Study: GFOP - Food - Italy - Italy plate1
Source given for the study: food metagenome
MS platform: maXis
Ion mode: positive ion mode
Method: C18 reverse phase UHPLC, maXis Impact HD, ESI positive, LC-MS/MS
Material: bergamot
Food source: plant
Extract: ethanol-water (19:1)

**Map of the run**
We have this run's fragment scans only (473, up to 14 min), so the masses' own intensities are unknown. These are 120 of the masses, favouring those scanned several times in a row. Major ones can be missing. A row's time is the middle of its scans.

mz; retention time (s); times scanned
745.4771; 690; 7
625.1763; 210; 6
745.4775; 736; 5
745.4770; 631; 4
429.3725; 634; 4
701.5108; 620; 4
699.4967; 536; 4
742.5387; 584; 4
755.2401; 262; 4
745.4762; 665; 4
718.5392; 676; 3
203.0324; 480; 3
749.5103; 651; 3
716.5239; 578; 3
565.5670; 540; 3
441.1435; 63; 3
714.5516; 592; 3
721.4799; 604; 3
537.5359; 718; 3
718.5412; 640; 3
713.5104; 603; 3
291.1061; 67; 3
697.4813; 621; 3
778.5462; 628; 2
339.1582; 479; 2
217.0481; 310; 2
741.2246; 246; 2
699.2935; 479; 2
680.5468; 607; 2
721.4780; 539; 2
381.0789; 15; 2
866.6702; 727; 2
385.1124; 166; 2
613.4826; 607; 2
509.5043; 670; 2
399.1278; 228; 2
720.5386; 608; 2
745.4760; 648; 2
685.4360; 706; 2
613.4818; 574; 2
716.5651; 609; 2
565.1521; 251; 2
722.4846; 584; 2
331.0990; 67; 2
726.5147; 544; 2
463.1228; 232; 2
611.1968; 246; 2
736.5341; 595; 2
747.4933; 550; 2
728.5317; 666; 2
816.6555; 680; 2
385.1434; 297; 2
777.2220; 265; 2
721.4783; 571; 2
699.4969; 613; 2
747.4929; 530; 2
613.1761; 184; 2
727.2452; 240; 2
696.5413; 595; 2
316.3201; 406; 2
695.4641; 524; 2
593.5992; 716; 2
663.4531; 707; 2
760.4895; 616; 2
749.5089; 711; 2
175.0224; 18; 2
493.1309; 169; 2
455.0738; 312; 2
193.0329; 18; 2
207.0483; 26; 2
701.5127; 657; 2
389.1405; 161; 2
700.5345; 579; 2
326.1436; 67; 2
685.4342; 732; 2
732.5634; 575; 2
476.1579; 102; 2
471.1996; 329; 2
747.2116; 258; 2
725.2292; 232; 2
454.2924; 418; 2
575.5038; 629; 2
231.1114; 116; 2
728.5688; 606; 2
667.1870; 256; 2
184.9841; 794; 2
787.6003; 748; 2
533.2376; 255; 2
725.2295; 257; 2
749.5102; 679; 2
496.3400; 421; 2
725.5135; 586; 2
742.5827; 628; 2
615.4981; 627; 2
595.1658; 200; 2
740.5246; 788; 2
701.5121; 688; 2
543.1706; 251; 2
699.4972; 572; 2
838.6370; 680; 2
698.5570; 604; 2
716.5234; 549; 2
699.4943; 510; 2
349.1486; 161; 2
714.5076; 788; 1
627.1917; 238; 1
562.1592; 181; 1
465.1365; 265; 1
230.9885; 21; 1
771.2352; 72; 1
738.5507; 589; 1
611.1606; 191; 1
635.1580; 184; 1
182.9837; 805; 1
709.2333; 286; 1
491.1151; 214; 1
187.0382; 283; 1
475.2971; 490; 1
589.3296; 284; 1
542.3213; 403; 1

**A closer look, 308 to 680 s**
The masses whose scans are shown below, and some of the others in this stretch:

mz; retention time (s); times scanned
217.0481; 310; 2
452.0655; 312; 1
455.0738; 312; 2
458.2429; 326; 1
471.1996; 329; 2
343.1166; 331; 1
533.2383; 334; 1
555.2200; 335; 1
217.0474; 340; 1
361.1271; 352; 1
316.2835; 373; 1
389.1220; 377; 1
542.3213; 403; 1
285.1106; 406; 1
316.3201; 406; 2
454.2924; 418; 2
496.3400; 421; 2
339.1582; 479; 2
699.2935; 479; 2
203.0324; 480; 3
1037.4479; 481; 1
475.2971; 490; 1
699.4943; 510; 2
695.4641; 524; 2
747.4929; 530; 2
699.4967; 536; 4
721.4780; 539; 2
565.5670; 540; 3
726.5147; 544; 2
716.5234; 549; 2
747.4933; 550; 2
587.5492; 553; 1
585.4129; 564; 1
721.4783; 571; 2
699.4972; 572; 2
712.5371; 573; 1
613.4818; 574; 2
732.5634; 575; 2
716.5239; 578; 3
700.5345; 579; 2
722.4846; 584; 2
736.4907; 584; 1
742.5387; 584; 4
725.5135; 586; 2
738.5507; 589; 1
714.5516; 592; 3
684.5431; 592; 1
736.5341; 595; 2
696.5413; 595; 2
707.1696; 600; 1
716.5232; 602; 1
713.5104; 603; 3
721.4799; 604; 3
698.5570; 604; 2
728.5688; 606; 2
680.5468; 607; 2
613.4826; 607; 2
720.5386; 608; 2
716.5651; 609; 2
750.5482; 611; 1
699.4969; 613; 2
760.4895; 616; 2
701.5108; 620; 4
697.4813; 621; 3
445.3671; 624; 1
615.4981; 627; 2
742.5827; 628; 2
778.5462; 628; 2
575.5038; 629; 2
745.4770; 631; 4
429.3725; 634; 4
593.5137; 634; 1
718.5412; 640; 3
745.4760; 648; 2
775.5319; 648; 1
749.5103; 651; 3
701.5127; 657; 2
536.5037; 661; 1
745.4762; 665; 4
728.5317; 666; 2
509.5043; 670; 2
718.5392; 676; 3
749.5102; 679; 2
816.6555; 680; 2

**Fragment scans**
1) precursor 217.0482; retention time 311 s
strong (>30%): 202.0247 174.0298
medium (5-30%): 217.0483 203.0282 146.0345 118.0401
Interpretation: The ion is C12H9O4+. Class: Coumarins and derivatives.

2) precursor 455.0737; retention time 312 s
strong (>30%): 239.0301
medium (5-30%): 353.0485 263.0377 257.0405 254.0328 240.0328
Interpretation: The ion is C24H16NaO8+. Class: Coumarins and derivatives.

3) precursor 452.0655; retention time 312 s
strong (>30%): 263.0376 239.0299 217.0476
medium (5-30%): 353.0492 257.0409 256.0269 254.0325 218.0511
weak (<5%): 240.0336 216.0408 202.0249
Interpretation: Candidate ion formulas, none certain: C19H18NO10S+, score 0.08. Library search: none.

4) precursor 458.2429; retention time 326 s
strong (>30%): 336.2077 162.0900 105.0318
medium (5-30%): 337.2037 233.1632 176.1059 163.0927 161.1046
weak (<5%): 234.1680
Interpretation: Tentatively N-[4-[3-benzamidopropyl(benzoyl)amino]butyl]benzamide, O=C(NCCCCN(CCCNC(=O)c1ccccc1)C(=O)c1ccccc1)c1ccccc1 (C28H31N3O3, [M+H]+). Class: Benzene and substituted derivatives.
Annotated peaks:
- m/z 105.0318 C7H5O+
- m/z 161.1046 C10H13N2+
- m/z 162.0900 C10H12NO+
- m/z 176.1059 C11H14NO+
- m/z 233.1632 C14H21N2O+
- m/z 336.2077 C21H26N3O+ (C7H6O2 lost)
Candidates for C28H31N3O3 [M+H]+, with the chance of each:
- N-[4-[3-benzamidopropyl(benzoyl)amino]butyl]benzamide, O=C(NCCCCN(CCCNC(=O)c1ccccc1)C(=O)c1ccccc1)c1ccccc1 (0.54)
- not listed (0.46)

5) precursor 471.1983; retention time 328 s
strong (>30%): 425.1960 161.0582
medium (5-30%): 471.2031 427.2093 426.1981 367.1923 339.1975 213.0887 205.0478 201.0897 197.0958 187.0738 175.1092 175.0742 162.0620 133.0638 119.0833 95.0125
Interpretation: C26H30O8, [M+H]+: Limonin or an isomer (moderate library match). CC1(C)OC2CC(=O)OCC23C1CC(=O)C1(C)C3CCC2(C)C(c3ccoc3)OC(=O)C3OC321. (Lipids and lipid-like molecules > Prenol lipids).
Annotated peaks:
- m/z 95.0125 C5H3O2+
- m/z 119.0833 C9H11+
- m/z 133.0638 C9H9O+
- m/z 161.0582 C10H9O2+
- m/z 175.0742 C11H11O2+
- m/z 187.0738 C12H11O2+
- m/z 197.0958 C14H13O+
- m/z 201.0897 C13H13O2+
- m/z 205.0478 C11H9O4+
- m/z 213.0887 C14H13O2+
- m/z 425.1960 C25H29O6+ (CH2O2 lost)
- m/z 427.2093 C25H31O6+ (CO2 lost)

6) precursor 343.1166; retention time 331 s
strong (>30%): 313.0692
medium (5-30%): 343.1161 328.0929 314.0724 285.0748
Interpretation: 6-Demethoxytangeretin, C19H18O6, [M+H]+, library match (level 2). SMILES COc1ccc(-c2cc(=O)c3c(OC)cc(OC)c(OC)c3o2)cc1. Class: Phenylpropanoids and polyketides > Flavonoids.
Annotated peaks:
- m/z 285.0748 C16H13O5+ (C3H6O lost)
- m/z 313.0692 C17H13O6+ (C2H6 lost)
- m/z 343.1161 precursor

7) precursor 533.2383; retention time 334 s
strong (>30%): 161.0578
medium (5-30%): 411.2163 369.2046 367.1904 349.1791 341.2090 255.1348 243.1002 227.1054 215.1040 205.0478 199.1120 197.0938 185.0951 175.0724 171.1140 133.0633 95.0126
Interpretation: Tentatively Nomilinic acid, CC(=O)OC(CC(=O)O)C1(C)C(C(C)(C)O)CC(=O)C2(C)C1CCC1(C)C(c3ccoc3)OC(=O)C3OC312 or a related isomer (C28H36O10, [M+H]+).
Annotated peaks:
- m/z 95.0126 C5H3O2+
- m/z 133.0633 C9H9O+
- m/z 161.0578 C10H9O2+
- m/z 171.1140 C13H15+
- m/z 175.0724 C11H11O2+
- m/z 185.0951 C13H13O+
- m/z 197.0938 C14H13O+
- m/z 199.1120 C14H15O+
- m/z 205.0478 C11H9O4+
- m/z 215.1040 C14H15O2+
- m/z 227.1054 C15H15O2+
- m/z 243.1002 C15H15O3+
- m/z 255.1348 C17H19O2+
- m/z 341.2090 C22H29O3+ (C6H8O7 lost)
Candidates for C28H36O10 [M+H]+, with the chance of each:
- Nomilinic acid, CC(=O)OC(CC(=O)O)C1(C)C(C(C)(C)O)CC(=O)C2(C)C1CCC1(C)C(c3ccoc3)OC(=O)C3OC312 (0.29)
- CC(=O)OC(C)(C)C1C(=O)CC2(C)C(CCC3(C)C(c4ccoc4)OC(=O)C4OC432)C1(C)C(O)CC(=O)O (0.06)
- CC(=O)OC1CC2C(C)(C)OC(=O)CC(O)C2(C)C2C(O)CC3(C)C(c4ccoc4)OC(=O)C4OC43C12C (0.05)
- not listed (0.60)

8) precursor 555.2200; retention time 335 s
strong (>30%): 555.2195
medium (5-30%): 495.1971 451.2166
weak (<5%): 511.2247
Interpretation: Elutes with scan 7, and the two masses fit one molecule, C28H36O10, as [M+H]+ there and [M+Na]+ here. The ion is then C28H36NaO10+.
Annotated peaks:
- m/z 511.2247 C27H36NaO8+ (CO2 lost)
- m/z 555.2195 precursor

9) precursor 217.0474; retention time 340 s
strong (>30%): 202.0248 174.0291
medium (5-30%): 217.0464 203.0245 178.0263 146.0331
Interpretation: Likely Bergapten, COc1c2ccoc2cc2oc(=O)ccc12 or a close isomer (C12H8O4, [M+H]+). Class: Coumarins and derivatives.
Candidates for C12H8O4 [M+H]+, with the chance of each:
- Bergapten, COc1c2ccoc2cc2oc(=O)ccc12 (0.23)
- methoxsalen, COc1c2occc2cc2ccc(=O)oc12 (0.06)
- 4-methoxyfuro[2,3-f]chromen-7-one, COc1cc2oc(=O)ccc2c2occc12 (0.06)
- not listed (0.65)

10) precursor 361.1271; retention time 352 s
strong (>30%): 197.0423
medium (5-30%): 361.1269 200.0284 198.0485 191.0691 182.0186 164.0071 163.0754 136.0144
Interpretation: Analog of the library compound (COc1ccc(C=CC(=O)c2ccc(OC)cc2OC)c(OC)c1); mass difference +31.9898, +O2. So [M+H]+ of C19H20O7. The scaffold is a hypothesis.
Annotated peaks:
- m/z 163.0754 C10H11O2+ (C9H10O5 lost)
- m/z 191.0691 C11H11O3+ (C8H10O4 lost)
- m/z 197.0423 C9H9O5+ (C10H12O2 lost)
- m/z 361.1269 precursor

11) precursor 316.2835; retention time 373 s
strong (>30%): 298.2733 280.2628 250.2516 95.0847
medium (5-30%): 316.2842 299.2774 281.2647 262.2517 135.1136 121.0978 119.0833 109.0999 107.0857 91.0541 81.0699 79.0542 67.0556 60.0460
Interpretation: C18H38NO3+; most likely C18H37NO3 as [M+H]+. No structure assigned.
Annotated peaks:
- m/z 79.0542 C6H7+
- m/z 81.0699 C6H9+
- m/z 91.0541 C7H7+
- m/z 95.0847 C7H11+
- m/z 107.0857 C8H11+
- m/z 109.0999 C8H13+
- m/z 119.0833 C9H11+
- m/z 250.2516 C17H32N+
- m/z 262.2517 C18H32N+ (3 H2O lost)
- m/z 280.2628 C18H34NO+ (2 H2O lost)
- m/z 298.2733 C18H36NO2+ (H2O lost)
- m/z 316.2842 precursor

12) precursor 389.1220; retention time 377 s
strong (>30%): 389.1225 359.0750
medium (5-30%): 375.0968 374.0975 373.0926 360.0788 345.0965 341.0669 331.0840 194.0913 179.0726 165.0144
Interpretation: Reads as metal adduct ion.

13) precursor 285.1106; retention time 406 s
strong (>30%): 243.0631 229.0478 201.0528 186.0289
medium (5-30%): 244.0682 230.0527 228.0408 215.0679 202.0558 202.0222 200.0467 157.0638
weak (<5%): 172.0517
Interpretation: Tentatively 4-methoxy-6-(2-methylbut-3-en-2-yl)furo[3,2-g]chromen-7-one, C=CC(C)(C)c1cc2c(OC)c3ccoc3cc2oc1=O (C17H16O4, [M+H]+). Class: Coumarins and derivatives.
Annotated peaks:
- m/z 157.0638 C11H9O+ (C6H8O3 lost)
- m/z 201.0528 C12H9O3+ (C5H8O lost)
- m/z 215.0679 C13H11O3+ (C4H6O lost)
- m/z 229.0478 C13H9O4+ (C4H8 lost)
- m/z 243.0631 C14H11O4+ (C3H6 lost)
Candidates for C17H16O4 [M+H]+, with the chance of each:
- 4-methoxy-6-(2-methylbut-3-en-2-yl)furo[3,2-g]chromen-7-one, C=CC(C)(C)c1cc2c(OC)c3ccoc3cc2oc1=O (0.57)
- not listed (0.43)

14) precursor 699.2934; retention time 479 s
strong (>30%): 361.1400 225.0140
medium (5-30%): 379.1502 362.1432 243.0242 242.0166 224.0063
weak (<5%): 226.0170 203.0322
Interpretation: The ion is C42H44NaO8+. Class: Prenol lipids.
Annotated peaks:
- m/z 203.0322 C11H7O4+

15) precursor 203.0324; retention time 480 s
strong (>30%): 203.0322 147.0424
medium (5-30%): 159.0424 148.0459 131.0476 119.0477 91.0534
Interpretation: The ion is C11H7O4+. Class: Coumarins and derivatives.
Annotated peaks:
- m/z 119.0477 C8H7O+ (C3O3 lost)
- m/z 131.0476 C9H7O+ (C2O3 lost)
- m/z 147.0424 C9H7O2+ (C2O2 lost)
- m/z 159.0424 C10H7O2+ (CO2 lost)
- m/z 203.0322 precursor

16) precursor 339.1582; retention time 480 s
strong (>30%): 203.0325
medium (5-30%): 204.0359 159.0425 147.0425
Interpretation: Likely Bergamottin, CC(C)=CCCC(C)=CCOc1c2ccoc2cc2oc(=O)ccc12 (C21H22O4, [M+H]+).
Annotated peaks:
- m/z 147.0425 C9H7O2+ (C12H16O2 lost)
- m/z 159.0425 C10H7O2+ (C11H16O2 lost)
- m/z 203.0325 C11H7O4+ (*Oc1c2ccoc2cc2oc(=O)ccc12)
Candidates for C21H22O4 [M+H]+, with the chance of each:
- Bergamottin, CC(C)=CCCC(C)=CCOc1c2ccoc2cc2oc(=O)ccc12 (0.72)
- not listed (0.28)

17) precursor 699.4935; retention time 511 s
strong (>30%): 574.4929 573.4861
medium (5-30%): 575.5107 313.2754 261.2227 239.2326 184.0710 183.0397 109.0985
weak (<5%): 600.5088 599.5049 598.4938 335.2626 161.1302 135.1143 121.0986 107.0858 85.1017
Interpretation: [M+H]+ of C39H71O8P: CCC=CCC=CCC=CCCCCCCCC(=O)OC(COC(=O)CCCCCCCCCCCCCCC)COP(=O)(O)OCC, or an isomer much like it. Class: Glycerophospholipids.
Annotated peaks:
- m/z 85.1017 C6H13+
- m/z 107.0858 C8H11+
- m/z 109.0985 C8H13+
- m/z 121.0986 C9H13+
- m/z 135.1143 C10H15+
- m/z 161.1302 C12H17+
- m/z 183.0397 C5H12O5P+
- m/z 239.2326 C16H31O+
- m/z 573.4861 C37H65O4+ (C2H7O4P lost)
- m/z 599.5049 C36H72O4P+ (C3O4 lost)
Candidates for C39H71O8P [M+H]+, with the chance of each:
- CCC=CCC=CCC=CCCCCCCCC(=O)OC(COC(=O)CCCCCCCCCCCCCCC)COP(=O)(O)OCC (0.29)
- CCCCC=CCC=CCCCCCCCC(=O)OC(COC(=O)CCCCCCCC=CCCCCCCC)COP(=O)(O)OCC (0.04)
- CCC=CCC=CCC=CCCCCCCCC(=O)OCC(COP(=O)(O)OCC)OC(=O)CCCCCCCCCCCCCCC (in silico) (0.03)
- not listed (0.64)

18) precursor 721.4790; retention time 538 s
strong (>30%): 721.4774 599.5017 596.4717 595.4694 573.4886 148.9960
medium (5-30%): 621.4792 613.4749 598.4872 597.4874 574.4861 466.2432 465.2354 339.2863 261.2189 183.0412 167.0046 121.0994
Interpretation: C39H71NaO8P+; most likely C39H71O8P as [M+Na]+. No structure assigned. Class: Glycerophospholipids.
Annotated peaks:
- m/z 148.9960 C2H7NaO4P+
- m/z 465.2354 C23H39NaO6P+
- m/z 573.4886 C37H65O4+ (C2H6NaO4P lost)
- m/z 599.5017 C37H68NaO4+ (C2H3O4P lost)
- m/z 721.4774 precursor

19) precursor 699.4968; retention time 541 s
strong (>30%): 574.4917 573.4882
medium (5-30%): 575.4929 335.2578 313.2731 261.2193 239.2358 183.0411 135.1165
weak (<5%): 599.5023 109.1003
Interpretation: Elutes with scan 18, and together they fit one molecule, C39H71O8P, as [M+Na]+ there and [M+H]+ here. [M+H]+ of C39H71O8P: CCC=CCC=CCC=CCCCCCCCC(=O)OC(COC(=O)CCCCCCCCCCCCCCC)COP(=O)(O)OCC, or an isomer much like it. Class: Glycerophospholipids.
Annotated peaks:
- m/z 109.1003 C8H13+
- m/z 135.1165 C10H15+
- m/z 239.2358 C16H31O+
- m/z 261.2193 C18H29O+
- m/z 313.2731 C19H37O3+
- m/z 335.2578 C21H35O3+
- m/z 573.4882 C37H65O4+ (C2H7O4P lost)
- m/z 599.5023 C39H67O4+
Candidates for C39H71O8P [M+H]+, with the chance of each:
- CCC=CCC=CCC=CCCCCCCCC(=O)OC(COC(=O)CCCCCCCCCCCCCCC)COP(=O)(O)OCC (0.30)
- CCCCC=CCC=CCCCCCCCC(=O)OC(COC(=O)CCCCCCCC=CCCCCCCC)COP(=O)(O)OCC (0.04)
- CCC=CCC=CCC=CCCCCCCCC(=O)OCC(COP(=O)(O)OCC)OC(=O)CCCCCCCCCCCCCCC (in silico) (0.03)
- not listed (0.63)

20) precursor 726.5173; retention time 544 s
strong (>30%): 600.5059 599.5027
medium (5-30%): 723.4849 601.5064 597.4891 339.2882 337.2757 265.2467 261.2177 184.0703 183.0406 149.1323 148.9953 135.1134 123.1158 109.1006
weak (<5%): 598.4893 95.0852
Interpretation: By mass alone: 149.1323 C11H17+, 109.1006 C8H13+. Candidate ion formulas, none certain: C40H72NO10+, score 0.19. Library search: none.

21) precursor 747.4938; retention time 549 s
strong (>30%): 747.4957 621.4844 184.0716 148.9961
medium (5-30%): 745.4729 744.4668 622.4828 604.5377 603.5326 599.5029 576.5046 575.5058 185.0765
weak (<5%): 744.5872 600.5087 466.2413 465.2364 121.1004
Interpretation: Candidate ion formulas, none certain: C41H73NaO8P+, score 0.22. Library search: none.

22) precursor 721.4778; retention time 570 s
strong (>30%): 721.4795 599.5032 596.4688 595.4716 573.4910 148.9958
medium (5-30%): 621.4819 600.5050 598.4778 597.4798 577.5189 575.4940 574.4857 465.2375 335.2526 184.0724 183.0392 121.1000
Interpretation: C39H71NaO8P+; most likely C39H71O8P as [M+Na]+. No structure assigned. Class: Glycerophospholipids.
Annotated peaks:
- m/z 121.1000 C9H13+
- m/z 148.9958 C2H7NaO4P+
- m/z 577.5189 C37H69O4+ (C2H2NaO4P lost)
- m/z 597.4798 C37H66NaO4+ (C2H5O4P lost)
- m/z 721.4795 precursor

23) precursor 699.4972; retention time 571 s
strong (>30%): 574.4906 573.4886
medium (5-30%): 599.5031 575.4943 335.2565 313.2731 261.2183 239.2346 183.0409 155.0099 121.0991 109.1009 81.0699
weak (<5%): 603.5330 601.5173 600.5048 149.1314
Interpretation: Appears at about the same time as scan 22, and the two masses fit one molecule, C39H71O8P, as [M+Na]+ there and [M+H]+ here. [M+H]+ of C39H71O8P: CCC=CCC=CCC=CCCCCCCCC(=O)OC(COC(=O)CCCCCCCCCCCCCCC)COP(=O)(O)OCC, or an isomer much like it. Class: Glycerophospholipids.
Annotated peaks:
- m/z 81.0699 C6H9+
- m/z 109.1009 C8H13+
- m/z 121.0991 C9H13+
- m/z 149.1314 C11H17+
- m/z 239.2346 C16H31O+
- m/z 261.2183 C18H29O+
- m/z 313.2731 C19H37O3+
- m/z 335.2565 C21H35O3+
- m/z 573.4886 C37H65O4+ (C2H7O4P lost)
- m/z 599.5031 C39H67O4+
- m/z 601.5173 C39H69O4+ (H3PO4 lost)
- m/z 603.5330 C39H71O4+ (HO4P lost)
Candidates for C39H71O8P [M+H]+, with the chance of each:
- CCC=CCC=CCC=CCCCCCCCC(=O)OC(COC(=O)CCCCCCCCCCCCCCC)COP(=O)(O)OCC (0.30)
- CCCCC=CCC=CCCCCCCCC(=O)OC(COC(=O)CCCCCCCC=CCCCCCCC)COP(=O)(O)OCC (0.04)
- CCC=CCC=CCC=CCCCCCCCC(=O)OCC(COP(=O)(O)OCC)OC(=O)CCCCCCCCCCCCCCC (in silico) (0.03)
- not listed (0.63)

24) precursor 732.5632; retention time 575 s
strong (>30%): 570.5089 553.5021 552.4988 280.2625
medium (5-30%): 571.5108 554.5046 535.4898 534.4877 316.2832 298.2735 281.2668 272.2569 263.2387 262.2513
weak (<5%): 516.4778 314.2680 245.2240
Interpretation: C40H78NO10+; most likely C40H77NO10 as [M+H]+. No structure assigned. Class: Sphingolipids.
Annotated peaks:
- m/z 245.2240 C18H29+
- m/z 262.2513 C18H32N+
- m/z 272.2569 C16H34NO2+
- m/z 280.2625 C18H34NO+
- m/z 298.2735 C18H36NO2+
- m/z 314.2680 C18H36NO3+
- m/z 316.2832 C18H38NO3+
- m/z 534.4877 C34H64NO3+ (C6H14O7 lost)
- m/z 552.4988 C34H66NO4+ (C6H12O6 lost)
- m/z 570.5089 C34H68NO5+ (C6H10O5 lost)

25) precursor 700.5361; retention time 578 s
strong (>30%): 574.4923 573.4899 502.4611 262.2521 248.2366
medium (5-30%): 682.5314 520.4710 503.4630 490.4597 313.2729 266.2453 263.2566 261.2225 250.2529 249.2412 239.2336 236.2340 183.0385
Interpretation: [M+H]+ of HexCer 33:2;O3, C39H73NO9.
Annotated peaks:
- m/z 236.2340 C16H30N+
- m/z 239.2336 C16H31O+
- m/z 248.2366 C17H30N+
- m/z 250.2529 C17H32N+
- m/z 262.2521 C18H32N+
- m/z 266.2453 C17H32NO+
- m/z 313.2729 C19H37O3+
- m/z 490.4597 C32H60NO2+
- m/z 502.4611 C33H60NO2+ (C6H14O7 lost)
- m/z 520.4710 C33H62NO3+ (C6H12O6 lost)

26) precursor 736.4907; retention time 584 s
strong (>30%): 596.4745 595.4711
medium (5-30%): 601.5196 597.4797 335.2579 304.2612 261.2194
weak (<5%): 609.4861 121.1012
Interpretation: Lipid: PE 36:6 (C41H70NO8P, [M+H]+).
Annotated peaks:
- m/z 121.1012 C9H13+
- m/z 261.2194 C18H29O+
- m/z 304.2612 C20H34NO+
- m/z 595.4711 C39H63O4+ (C2H8NO4P lost)
- m/z 609.4861 C40H65O4+ (CH6NO4P lost)

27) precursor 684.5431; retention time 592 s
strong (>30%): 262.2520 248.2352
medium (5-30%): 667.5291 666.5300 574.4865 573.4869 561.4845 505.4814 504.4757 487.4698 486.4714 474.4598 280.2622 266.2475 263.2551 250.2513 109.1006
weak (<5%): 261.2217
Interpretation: Tentatively the lipid HexCer 33:2;O2 (C39H73NO8, [M+H]+).
Annotated peaks:
- m/z 109.1006 C8H13+
- m/z 248.2352 C17H30N+
- m/z 250.2513 C17H32N+
- m/z 261.2217 C18H29O+
- m/z 262.2520 C18H32N+
- m/z 266.2475 C17H32NO+
- m/z 280.2622 C18H34NO+
- m/z 474.4598 C32H60NO+
- m/z 487.4698 C30H63O4+ (C9H11NO4 lost)
- m/z 504.4757 C33H62NO2+ (C6H12O6 lost)
- m/z 561.4845 C36H65O4+ (C3H9NO4 lost)
- m/z 573.4869 C37H65O4+
- m/z 666.5300 C39H72NO7+ (H2O lost)

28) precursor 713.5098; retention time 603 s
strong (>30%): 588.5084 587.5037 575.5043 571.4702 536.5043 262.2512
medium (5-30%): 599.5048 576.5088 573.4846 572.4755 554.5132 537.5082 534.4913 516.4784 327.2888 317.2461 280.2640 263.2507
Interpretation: Ion formula probably C40H74O8P+.
Annotated peaks:
- m/z 317.2461 C21H33O2+
- m/z 327.2888 C20H39O3+
- m/z 571.4702 C37H63O4+
- m/z 573.4846 C37H65O4+ (C3H9O4P lost)
- m/z 575.5043 C37H67O4+ (C3H7O4P lost)
- m/z 587.5037 C38H67O4+ (C2H7O4P lost)
- m/z 599.5048 C36H72O4P+ (C4H2O4 lost)
Candidates for C40H73O8P [M+H]+, with the chance of each:
- CCC=CCC=CCC=CCCCCCCCC(=O)OC(COC(=O)CCCCCCCCCCCCCCCC)COP(=O)(O)OCC (0.45)
- not listed (0.55)

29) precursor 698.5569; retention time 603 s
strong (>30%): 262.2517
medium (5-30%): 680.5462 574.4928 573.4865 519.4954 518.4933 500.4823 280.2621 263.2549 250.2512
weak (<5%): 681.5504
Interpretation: C40H76NO8+; most likely C40H75NO8 as [M+H]+. No structure assigned. Class: Sphingolipids.
Annotated peaks:
- m/z 250.2512 C17H32N+
- m/z 262.2517 C18H32N+
- m/z 280.2621 C18H34NO+
- m/z 500.4823 C34H62NO+ (C6H14O7 lost)
- m/z 518.4933 C34H64NO2+ (C6H12O6 lost)
- m/z 573.4865 C37H65O4+
- m/z 680.5462 C40H74NO7+ (H2O lost)

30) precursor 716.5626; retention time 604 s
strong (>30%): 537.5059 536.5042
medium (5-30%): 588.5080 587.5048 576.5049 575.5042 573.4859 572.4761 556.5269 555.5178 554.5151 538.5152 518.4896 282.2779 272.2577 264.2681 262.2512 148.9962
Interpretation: C40H78NO9+; most likely C40H77NO9 as [M+H]+. No structure assigned. Class: Sphingolipids.
Annotated peaks:
- m/z 262.2512 C18H32N+
- m/z 264.2681 C18H34N+
- m/z 272.2577 C16H34NO2+
- m/z 282.2779 C18H36NO+
- m/z 518.4896 C34H64NO2+ (C6H14O7 lost)
- m/z 536.5042 C34H66NO3+ (C6H12O6 lost)
- m/z 538.5152 C34H68NO3+ (C6H10O6 lost)
- m/z 554.5151 C34H68NO4+ (C6H10O5 lost)
- m/z 556.5269 C34H70NO4+ (C6H8O5 lost)
- m/z 573.4859 C37H65O4+

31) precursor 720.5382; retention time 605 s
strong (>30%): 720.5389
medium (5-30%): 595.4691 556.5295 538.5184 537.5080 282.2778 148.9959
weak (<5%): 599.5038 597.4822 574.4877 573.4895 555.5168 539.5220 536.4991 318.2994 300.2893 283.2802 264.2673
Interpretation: Comes out with scan 29, and the two masses fit one molecule, C40H75NO8, as [M+H]+ there and [M+Na]+ here. Going by this scan only: No formula scored well. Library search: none.

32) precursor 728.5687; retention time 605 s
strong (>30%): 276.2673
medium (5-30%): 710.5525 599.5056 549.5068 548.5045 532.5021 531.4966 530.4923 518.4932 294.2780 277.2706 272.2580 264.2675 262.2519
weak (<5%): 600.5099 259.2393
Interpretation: [M+H]+ of HexCer 35:2;O3, C41H77NO9.
Annotated peaks:
- m/z 259.2393 C19H31+
- m/z 262.2519 C18H32N+
- m/z 264.2675 C18H34N+
- m/z 272.2580 C16H34NO2+
- m/z 276.2673 C19H34N+
- m/z 294.2780 C19H36NO+
- m/z 518.4932 C34H64NO2+
- m/z 530.4923 C35H64NO2+ (C6H14O7 lost)
- m/z 532.5021 C35H66NO2+ (C6H12O7 lost)
- m/z 548.5045 C35H66NO3+ (C6H12O6 lost)
- m/z 710.5525 C41H76NO8+ (H2O lost)

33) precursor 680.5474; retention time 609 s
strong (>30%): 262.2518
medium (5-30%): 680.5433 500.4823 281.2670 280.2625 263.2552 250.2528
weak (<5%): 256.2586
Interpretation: Comes out with scan 29, and the two masses fit one molecule, C40H75NO8, as [M+H]+ there and [M+H-H2O]+ here. So this ion is probably C40H74NO7+.
Annotated peaks:
- m/z 250.2528 C17H32N+
- m/z 256.2586 C16H34NO+
- m/z 262.2518 C18H32N+
- m/z 280.2625 C18H34NO+
- m/z 500.4823 C34H62NO+ (C6H12O6 lost)
- m/z 680.5433 precursor

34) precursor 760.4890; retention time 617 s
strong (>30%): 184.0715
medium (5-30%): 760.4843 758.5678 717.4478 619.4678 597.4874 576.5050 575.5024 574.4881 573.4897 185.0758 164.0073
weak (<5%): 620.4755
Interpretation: Level 4: C43H71NO8P+.
Annotated peaks:
- m/z 184.0715 C5H15NO4P+
- m/z 575.5024 C37H67O4+ (C6H4NO4P lost)
- m/z 597.4874 C39H65O4+ (C4H6NO4P lost)
- m/z 619.4678 C41H63O4+ (C2H8NO4P lost)
- m/z 620.4755 C37H67NO4P+ (C6H4O4 lost)
- m/z 717.4478 C41H66O8P+ (C2H5N lost)
- m/z 760.4843 precursor

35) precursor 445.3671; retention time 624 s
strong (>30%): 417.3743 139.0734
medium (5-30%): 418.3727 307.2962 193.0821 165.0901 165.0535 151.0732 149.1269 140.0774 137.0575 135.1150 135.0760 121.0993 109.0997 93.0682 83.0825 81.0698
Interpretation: The ion is C29H49O3+.
Annotated peaks:
- m/z 81.0698 C6H9+
- m/z 93.0682 C7H9+
- m/z 109.0997 C8H13+
- m/z 121.0993 C9H13+
- m/z 135.1150 C10H15+
- m/z 137.0575 C8H9O2+
- m/z 139.0734 C8H11O2+
- m/z 151.0732 C9H11O2+
- m/z 165.0535 C9H9O3+
- m/z 165.0901 C10H13O2+
- m/z 193.0821 C11H13O3+
- m/z 307.2962 C21H39O+ (C8H10O2 lost)
Candidates for C29H48O3 [M+H]+, with the chance of each:
- Cc1c(C)c2c(c(C=O)c1O)CCC(C)(CCCC(C)CCCC(C)CCCC(C)C)O2 (0.08)
- CC(=CCC1=C(C)C(=O)C2(C)OC2(C)C1=O)CCCC(C)CCCC(C)CCCC(C)C (0.04)
- not listed (0.88)

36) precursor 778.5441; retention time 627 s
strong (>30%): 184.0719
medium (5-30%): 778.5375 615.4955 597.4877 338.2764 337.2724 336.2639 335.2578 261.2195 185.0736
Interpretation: C44H77NO8P+; most likely C44H76NO8P as [M+H]+. No structure assigned. A better scan would help confirm this.
Annotated peaks:
- m/z 184.0719 C5H15NO4P+
- m/z 261.2195 C18H29O+
- m/z 337.2724 C21H37O3+
- m/z 597.4877 C39H65O4+ (C5H12NO4P lost)
- m/z 778.5375 precursor

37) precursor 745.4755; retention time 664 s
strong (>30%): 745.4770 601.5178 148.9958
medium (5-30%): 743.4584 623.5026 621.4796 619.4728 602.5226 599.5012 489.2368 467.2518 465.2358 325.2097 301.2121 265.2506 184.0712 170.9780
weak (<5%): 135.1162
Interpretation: Ion formula probably C41H71NaO8P+. This ion alone may not settle the call.
Annotated peaks:
- m/z 135.1162 C10H15+
- m/z 148.9958 C2H7NaO4P+
- m/z 621.4796 C39H66NaO4+ (C2H5O4P lost)
- m/z 745.4770 precursor

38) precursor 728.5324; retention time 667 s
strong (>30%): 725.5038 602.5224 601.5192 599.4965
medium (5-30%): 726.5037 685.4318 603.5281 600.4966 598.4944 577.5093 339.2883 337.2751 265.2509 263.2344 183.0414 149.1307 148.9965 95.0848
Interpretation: Candidate ion formulas, none certain: C40H74NO10+, score 0.23. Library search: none.

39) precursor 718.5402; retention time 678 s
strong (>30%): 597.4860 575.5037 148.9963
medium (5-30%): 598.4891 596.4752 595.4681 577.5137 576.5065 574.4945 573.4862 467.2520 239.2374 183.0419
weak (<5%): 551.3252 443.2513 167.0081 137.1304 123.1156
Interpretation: The ion is C39H77NO8P+. Class: Glycerophospholipids.
Annotated peaks:
- m/z 123.1156 C9H15+
- m/z 137.1304 C10H17+
- m/z 167.0081 C4H8O5P+
- m/z 239.2374 C16H31O+
- m/z 573.4862 C37H65O4+
- m/z 575.5037 C37H67O4+
- m/z 577.5137 C37H69O4+ (C2H8NO4P lost)
- m/z 595.4681 C32H68O7P+ (C7H9NO lost)
- m/z 596.4752 C35H67NO4P+ (C4H10O4 lost)
- m/z 597.4860 C32H70O7P+ (C7H7NO lost)

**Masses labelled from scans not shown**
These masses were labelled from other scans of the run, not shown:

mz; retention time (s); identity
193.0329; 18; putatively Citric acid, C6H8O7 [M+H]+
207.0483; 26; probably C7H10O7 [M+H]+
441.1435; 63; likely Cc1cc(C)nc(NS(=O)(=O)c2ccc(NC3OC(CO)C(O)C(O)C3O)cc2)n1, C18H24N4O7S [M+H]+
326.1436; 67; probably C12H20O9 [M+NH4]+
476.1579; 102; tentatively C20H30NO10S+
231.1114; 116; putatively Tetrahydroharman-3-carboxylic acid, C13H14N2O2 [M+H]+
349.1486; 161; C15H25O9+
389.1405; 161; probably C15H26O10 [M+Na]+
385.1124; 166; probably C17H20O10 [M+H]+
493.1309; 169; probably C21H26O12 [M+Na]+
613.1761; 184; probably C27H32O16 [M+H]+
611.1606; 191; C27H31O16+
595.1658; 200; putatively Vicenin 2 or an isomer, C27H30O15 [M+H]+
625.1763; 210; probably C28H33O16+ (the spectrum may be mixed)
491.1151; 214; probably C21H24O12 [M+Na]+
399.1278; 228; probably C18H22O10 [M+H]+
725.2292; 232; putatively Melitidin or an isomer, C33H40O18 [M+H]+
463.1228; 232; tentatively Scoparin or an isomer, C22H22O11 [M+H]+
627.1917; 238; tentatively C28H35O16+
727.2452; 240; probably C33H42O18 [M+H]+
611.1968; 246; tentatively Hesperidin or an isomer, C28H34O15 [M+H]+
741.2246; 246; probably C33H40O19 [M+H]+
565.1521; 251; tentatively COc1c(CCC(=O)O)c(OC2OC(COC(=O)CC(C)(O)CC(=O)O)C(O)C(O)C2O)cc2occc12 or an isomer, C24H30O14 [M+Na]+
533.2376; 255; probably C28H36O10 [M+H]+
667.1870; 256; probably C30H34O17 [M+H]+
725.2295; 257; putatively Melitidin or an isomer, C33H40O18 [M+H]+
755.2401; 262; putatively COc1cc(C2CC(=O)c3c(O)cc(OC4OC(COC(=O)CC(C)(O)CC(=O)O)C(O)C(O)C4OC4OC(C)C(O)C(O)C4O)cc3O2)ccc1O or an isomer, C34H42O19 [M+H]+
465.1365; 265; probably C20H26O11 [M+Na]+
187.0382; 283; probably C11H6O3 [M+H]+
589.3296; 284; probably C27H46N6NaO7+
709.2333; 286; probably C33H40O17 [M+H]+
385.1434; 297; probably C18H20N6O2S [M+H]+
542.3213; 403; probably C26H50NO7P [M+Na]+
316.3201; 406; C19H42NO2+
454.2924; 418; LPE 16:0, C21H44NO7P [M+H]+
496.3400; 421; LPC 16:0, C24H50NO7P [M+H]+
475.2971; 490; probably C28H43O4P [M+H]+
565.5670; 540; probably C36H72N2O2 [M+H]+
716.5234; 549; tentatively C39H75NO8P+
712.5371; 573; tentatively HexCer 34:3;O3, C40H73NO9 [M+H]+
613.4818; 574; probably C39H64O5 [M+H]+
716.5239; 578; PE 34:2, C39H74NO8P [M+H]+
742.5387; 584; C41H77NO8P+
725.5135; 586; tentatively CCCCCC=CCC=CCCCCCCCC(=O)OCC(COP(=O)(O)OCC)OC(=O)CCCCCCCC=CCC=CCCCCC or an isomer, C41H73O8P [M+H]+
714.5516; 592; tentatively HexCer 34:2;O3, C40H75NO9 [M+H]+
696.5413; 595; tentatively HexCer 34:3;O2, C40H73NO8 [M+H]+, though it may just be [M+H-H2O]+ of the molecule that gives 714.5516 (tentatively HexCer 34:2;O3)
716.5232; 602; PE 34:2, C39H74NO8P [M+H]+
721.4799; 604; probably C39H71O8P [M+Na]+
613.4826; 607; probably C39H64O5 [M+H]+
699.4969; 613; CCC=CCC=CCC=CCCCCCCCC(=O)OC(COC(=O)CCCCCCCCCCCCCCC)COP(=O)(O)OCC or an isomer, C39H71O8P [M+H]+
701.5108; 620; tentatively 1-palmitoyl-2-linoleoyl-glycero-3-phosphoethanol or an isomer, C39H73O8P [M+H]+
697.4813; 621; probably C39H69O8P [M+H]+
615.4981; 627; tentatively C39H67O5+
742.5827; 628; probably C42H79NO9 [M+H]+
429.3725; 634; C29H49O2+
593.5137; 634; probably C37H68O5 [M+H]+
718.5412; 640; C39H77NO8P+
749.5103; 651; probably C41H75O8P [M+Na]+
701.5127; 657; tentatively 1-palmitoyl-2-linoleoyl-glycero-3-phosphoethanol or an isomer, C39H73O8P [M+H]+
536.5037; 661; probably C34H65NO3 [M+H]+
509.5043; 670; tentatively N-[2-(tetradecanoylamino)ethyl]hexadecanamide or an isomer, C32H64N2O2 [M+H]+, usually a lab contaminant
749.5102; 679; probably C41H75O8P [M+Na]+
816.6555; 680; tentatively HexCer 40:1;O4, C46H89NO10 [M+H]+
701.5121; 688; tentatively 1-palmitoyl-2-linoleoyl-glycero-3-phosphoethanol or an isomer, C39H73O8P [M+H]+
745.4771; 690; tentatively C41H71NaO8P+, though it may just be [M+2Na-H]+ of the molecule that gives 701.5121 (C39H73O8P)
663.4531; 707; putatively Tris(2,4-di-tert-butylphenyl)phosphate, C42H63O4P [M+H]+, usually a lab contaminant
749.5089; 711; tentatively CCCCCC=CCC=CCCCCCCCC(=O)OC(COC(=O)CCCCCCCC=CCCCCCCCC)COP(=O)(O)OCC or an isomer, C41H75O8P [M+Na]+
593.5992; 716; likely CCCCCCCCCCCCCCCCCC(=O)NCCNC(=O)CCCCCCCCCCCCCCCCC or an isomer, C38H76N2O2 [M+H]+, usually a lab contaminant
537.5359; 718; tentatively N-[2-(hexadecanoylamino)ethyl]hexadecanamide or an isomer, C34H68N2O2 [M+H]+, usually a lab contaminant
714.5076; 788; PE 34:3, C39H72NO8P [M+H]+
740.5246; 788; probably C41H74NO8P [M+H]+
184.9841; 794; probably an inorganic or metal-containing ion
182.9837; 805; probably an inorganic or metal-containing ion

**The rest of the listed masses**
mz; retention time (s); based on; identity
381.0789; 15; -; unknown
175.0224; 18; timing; probably [M+H-H2O]+ of the molecule that gives 193.0329 (putatively Citric acid)
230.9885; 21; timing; probably [M+K]+ of the molecule that gives 193.0329 (putatively Citric acid)
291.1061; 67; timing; probably [M+H-H2O]+ of the molecule that gives 326.1436 (C12H20O9)
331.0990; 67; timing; probably [M+Na]+ of the molecule that gives 326.1436 (C12H20O9)
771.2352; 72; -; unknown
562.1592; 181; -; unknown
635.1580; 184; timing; probably [M+Na]+ of the molecule that gives 613.1761 (C27H32O16)
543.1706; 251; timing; probably [M+H]+ of the molecule that gives 565.1521 (C24H30O14)
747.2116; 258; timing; probably [M+Na]+ of the molecule that gives 725.2295 (putatively Melitidin or an isomer)
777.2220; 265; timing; probably [M+Na]+ of the molecule that gives 755.2401 (C34H42O19)
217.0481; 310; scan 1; C12H9O4+
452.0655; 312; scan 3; unknown
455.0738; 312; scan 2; C24H16NaO8+
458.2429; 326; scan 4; tentatively N-[4-[3-benzamidopropyl(benzoyl)amino]butyl]benzamide, C28H31N3O3 [M+H]+, usually a lab contaminant
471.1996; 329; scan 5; tentatively Limonin or an isomer, C26H30O8 [M+H]+
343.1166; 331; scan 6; putatively 6-Demethoxytangeretin, C19H18O6 [M+H]+
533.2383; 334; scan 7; tentatively Nomilinic acid or an isomer, C28H36O10 [M+H]+
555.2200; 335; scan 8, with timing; probably [M+Na]+ of the molecule that gives 533.2383 (tentatively Nomilinic acid or an isomer)
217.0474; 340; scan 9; likely Bergapten or an isomer, C12H8O4 [M+H]+
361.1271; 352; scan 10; probably C19H20O7 [M+H]+
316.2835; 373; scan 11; probably C18H37NO3 [M+H]+
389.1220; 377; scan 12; probably a metal adduct ion
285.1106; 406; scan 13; tentatively 4-methoxy-6-(2-methylbut-3-en-2-yl)furo[3,2-g]chromen-7-one, C17H16O4 [M+H]+
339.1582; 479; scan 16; likely Bergamottin, C21H22O4 [M+H]+
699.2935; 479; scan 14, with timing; probably [2M+Na]+ of the molecule that gives 339.1582 (likely Bergamottin)
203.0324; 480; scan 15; C11H7O4+
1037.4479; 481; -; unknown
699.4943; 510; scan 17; CCC=CCC=CCC=CCCCCCCCC(=O)OC(COC(=O)CCCCCCCCCCCCCCC)COP(=O)(O)OCC or an isomer, C39H71O8P [M+H]+
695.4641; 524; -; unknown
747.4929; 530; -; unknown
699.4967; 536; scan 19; CCC=CCC=CCC=CCCCCCCCC(=O)OC(COC(=O)CCCCCCCCCCCCCCC)COP(=O)(O)OCC or an isomer, C39H71O8P [M+H]+
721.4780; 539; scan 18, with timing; probably [M+Na]+ of the molecule that gives 699.4967 (C39H71O8P)
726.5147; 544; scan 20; unknown
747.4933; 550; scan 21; unknown
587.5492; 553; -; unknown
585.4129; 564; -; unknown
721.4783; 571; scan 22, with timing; probably [M+Na]+ of the molecule that gives 699.4972 (C39H71O8P)
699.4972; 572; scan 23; CCC=CCC=CCC=CCCCCCCCC(=O)OC(COC(=O)CCCCCCCCCCCCCCC)COP(=O)(O)OCC or an isomer, C39H71O8P [M+H]+
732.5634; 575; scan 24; probably C40H77NO10 [M+H]+
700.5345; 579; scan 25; HexCer 33:2;O3, C39H73NO9 [M+H]+
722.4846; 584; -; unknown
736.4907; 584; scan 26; PE 36:6, C41H70NO8P [M+H]+
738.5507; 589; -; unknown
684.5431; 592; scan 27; tentatively HexCer 33:2;O2, C39H73NO8 [M+H]+
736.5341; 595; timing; probably [M+Na]+ of the molecule that gives 714.5516 (tentatively HexCer 34:2;O3)
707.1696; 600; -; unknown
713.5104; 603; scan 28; tentatively C40H74O8P+
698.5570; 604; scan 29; probably C40H75NO8 [M+H]+
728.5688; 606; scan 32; HexCer 35:2;O3, C41H77NO9 [M+H]+
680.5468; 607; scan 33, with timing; probably [M+H-H2O]+ of the molecule that gives 698.5570 (C40H75NO8)
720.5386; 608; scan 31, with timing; probably [M+Na]+ of the molecule that gives 698.5570 (C40H75NO8)
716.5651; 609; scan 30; probably C40H77NO9 [M+H]+
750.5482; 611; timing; probably [M+Na]+ of the molecule that gives 728.5688 (HexCer 35:2;O3)
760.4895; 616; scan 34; C43H71NO8P+
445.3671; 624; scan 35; C29H49O3+
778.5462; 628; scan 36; probably C44H76NO8P [M+H]+
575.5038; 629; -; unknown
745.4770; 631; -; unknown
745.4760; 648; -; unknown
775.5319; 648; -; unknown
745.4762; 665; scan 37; tentatively C41H71NaO8P+
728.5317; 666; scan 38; unknown
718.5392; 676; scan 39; C39H77NO8P+
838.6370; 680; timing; probably [M+Na]+ of the molecule that gives 816.6555 (tentatively HexCer 40:1;O4)
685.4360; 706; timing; probably [M+Na]+ of the molecule that gives 663.4531 (putatively Tris(2,4-di-tert-butylphenyl)phosphate), usually a lab contaminant
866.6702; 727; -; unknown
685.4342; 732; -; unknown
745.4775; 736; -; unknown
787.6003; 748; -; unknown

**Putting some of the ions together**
- At 18 s, 3 masses probably come from one molecule, putatively Citric acid (C6H8O7): 193.0329 [M+H]+, 230.9885 [M+K]+ and 175.0224 [M+H-H2O]+.
- At 67 s, 3 masses probably come from one molecule, C12H20O9: 326.1436 [M+NH4]+, 331.0990 [M+Na]+ and 291.1061 [M+H-H2O]+.
- At 184 s, 2 masses probably come from one molecule, C27H32O16: 613.1761 [M+H]+ and 635.1580 [M+Na]+.
- At 251 s, 2 masses probably come from one molecule, tentatively COc1c(CCC(=O)O)c(OC2OC(COC(=O)CC(C)(O)CC(=O)O)C(O)C(O)C2O)cc2occc12 or an isomer (C24H30O14): 565.1521 [M+Na]+ and 543.1706 [M+H]+.
- At 257 s, 2 masses probably come from one molecule, putatively Melitidin or an isomer (C33H40O18): 725.2295 [M+H]+ and 747.2116 [M+Na]+.
- At 262 s, 2 masses probably come from one molecule, putatively COc1cc(C2CC(=O)c3c(O)cc(OC4OC(COC(=O)CC(C)(O)CC(=O)O)C(O)C(O)C4OC4OC(C)C(O)C(O)C4O)cc3O2)ccc1O or an isomer (C34H42O19): 755.2401 [M+H]+ and 777.2220 [M+Na]+.
- At 334 s, 2 masses probably come from one molecule, tentatively Nomilinic acid or an isomer (C28H36O10): 533.2383 [M+H]+ and 555.2200 [M+Na]+.
- At 479 s, 2 masses probably come from one molecule, likely Bergamottin (C21H22O4): 339.1582 [M+H]+ and 699.2935 [2M+Na]+.
- At 536 s, 2 masses probably come from one molecule, CCC=CCC=CCC=CCCCCCCCC(=O)OC(COC(=O)CCCCCCCCCCCCCCC)COP(=O)(O)OCC or an isomer (C39H71O8P): 699.4967 [M+H]+ and 721.4780 [M+Na]+.
- At 572 s, 2 masses probably come from one molecule, CCC=CCC=CCC=CCCCCCCCC(=O)OC(COC(=O)CCCCCCCCCCCCCCC)COP(=O)(O)OCC or an isomer (C39H71O8P): 699.4972 [M+H]+ and 721.4783 [M+Na]+.
- At 592 s, 2 masses probably come from one molecule, tentatively HexCer 34:2;O3 (C40H75NO9): 714.5516 [M+H]+ and 736.5341 [M+Na]+.
- At 604 s, 3 masses probably come from one molecule, C40H75NO8: 698.5570 [M+H]+, 720.5386 [M+Na]+ and 680.5468 [M+H-H2O]+.
- At 606 s, 2 masses probably come from one molecule, HexCer 35:2;O3 (C41H77NO9): 728.5688 [M+H]+ and 750.5482 [M+Na]+.
- At 680 s, 2 masses probably come from one molecule, tentatively HexCer 40:1;O4 (C46H89NO10): 816.6555 [M+H]+ and 838.6370 [M+Na]+.
- At 707 s, 2 masses probably come from one molecule, putatively Tris(2,4-di-tert-butylphenyl)phosphate (C42H63O4P), usually a lab contaminant: 663.4531 [M+H]+ and 685.4360 [M+Na]+.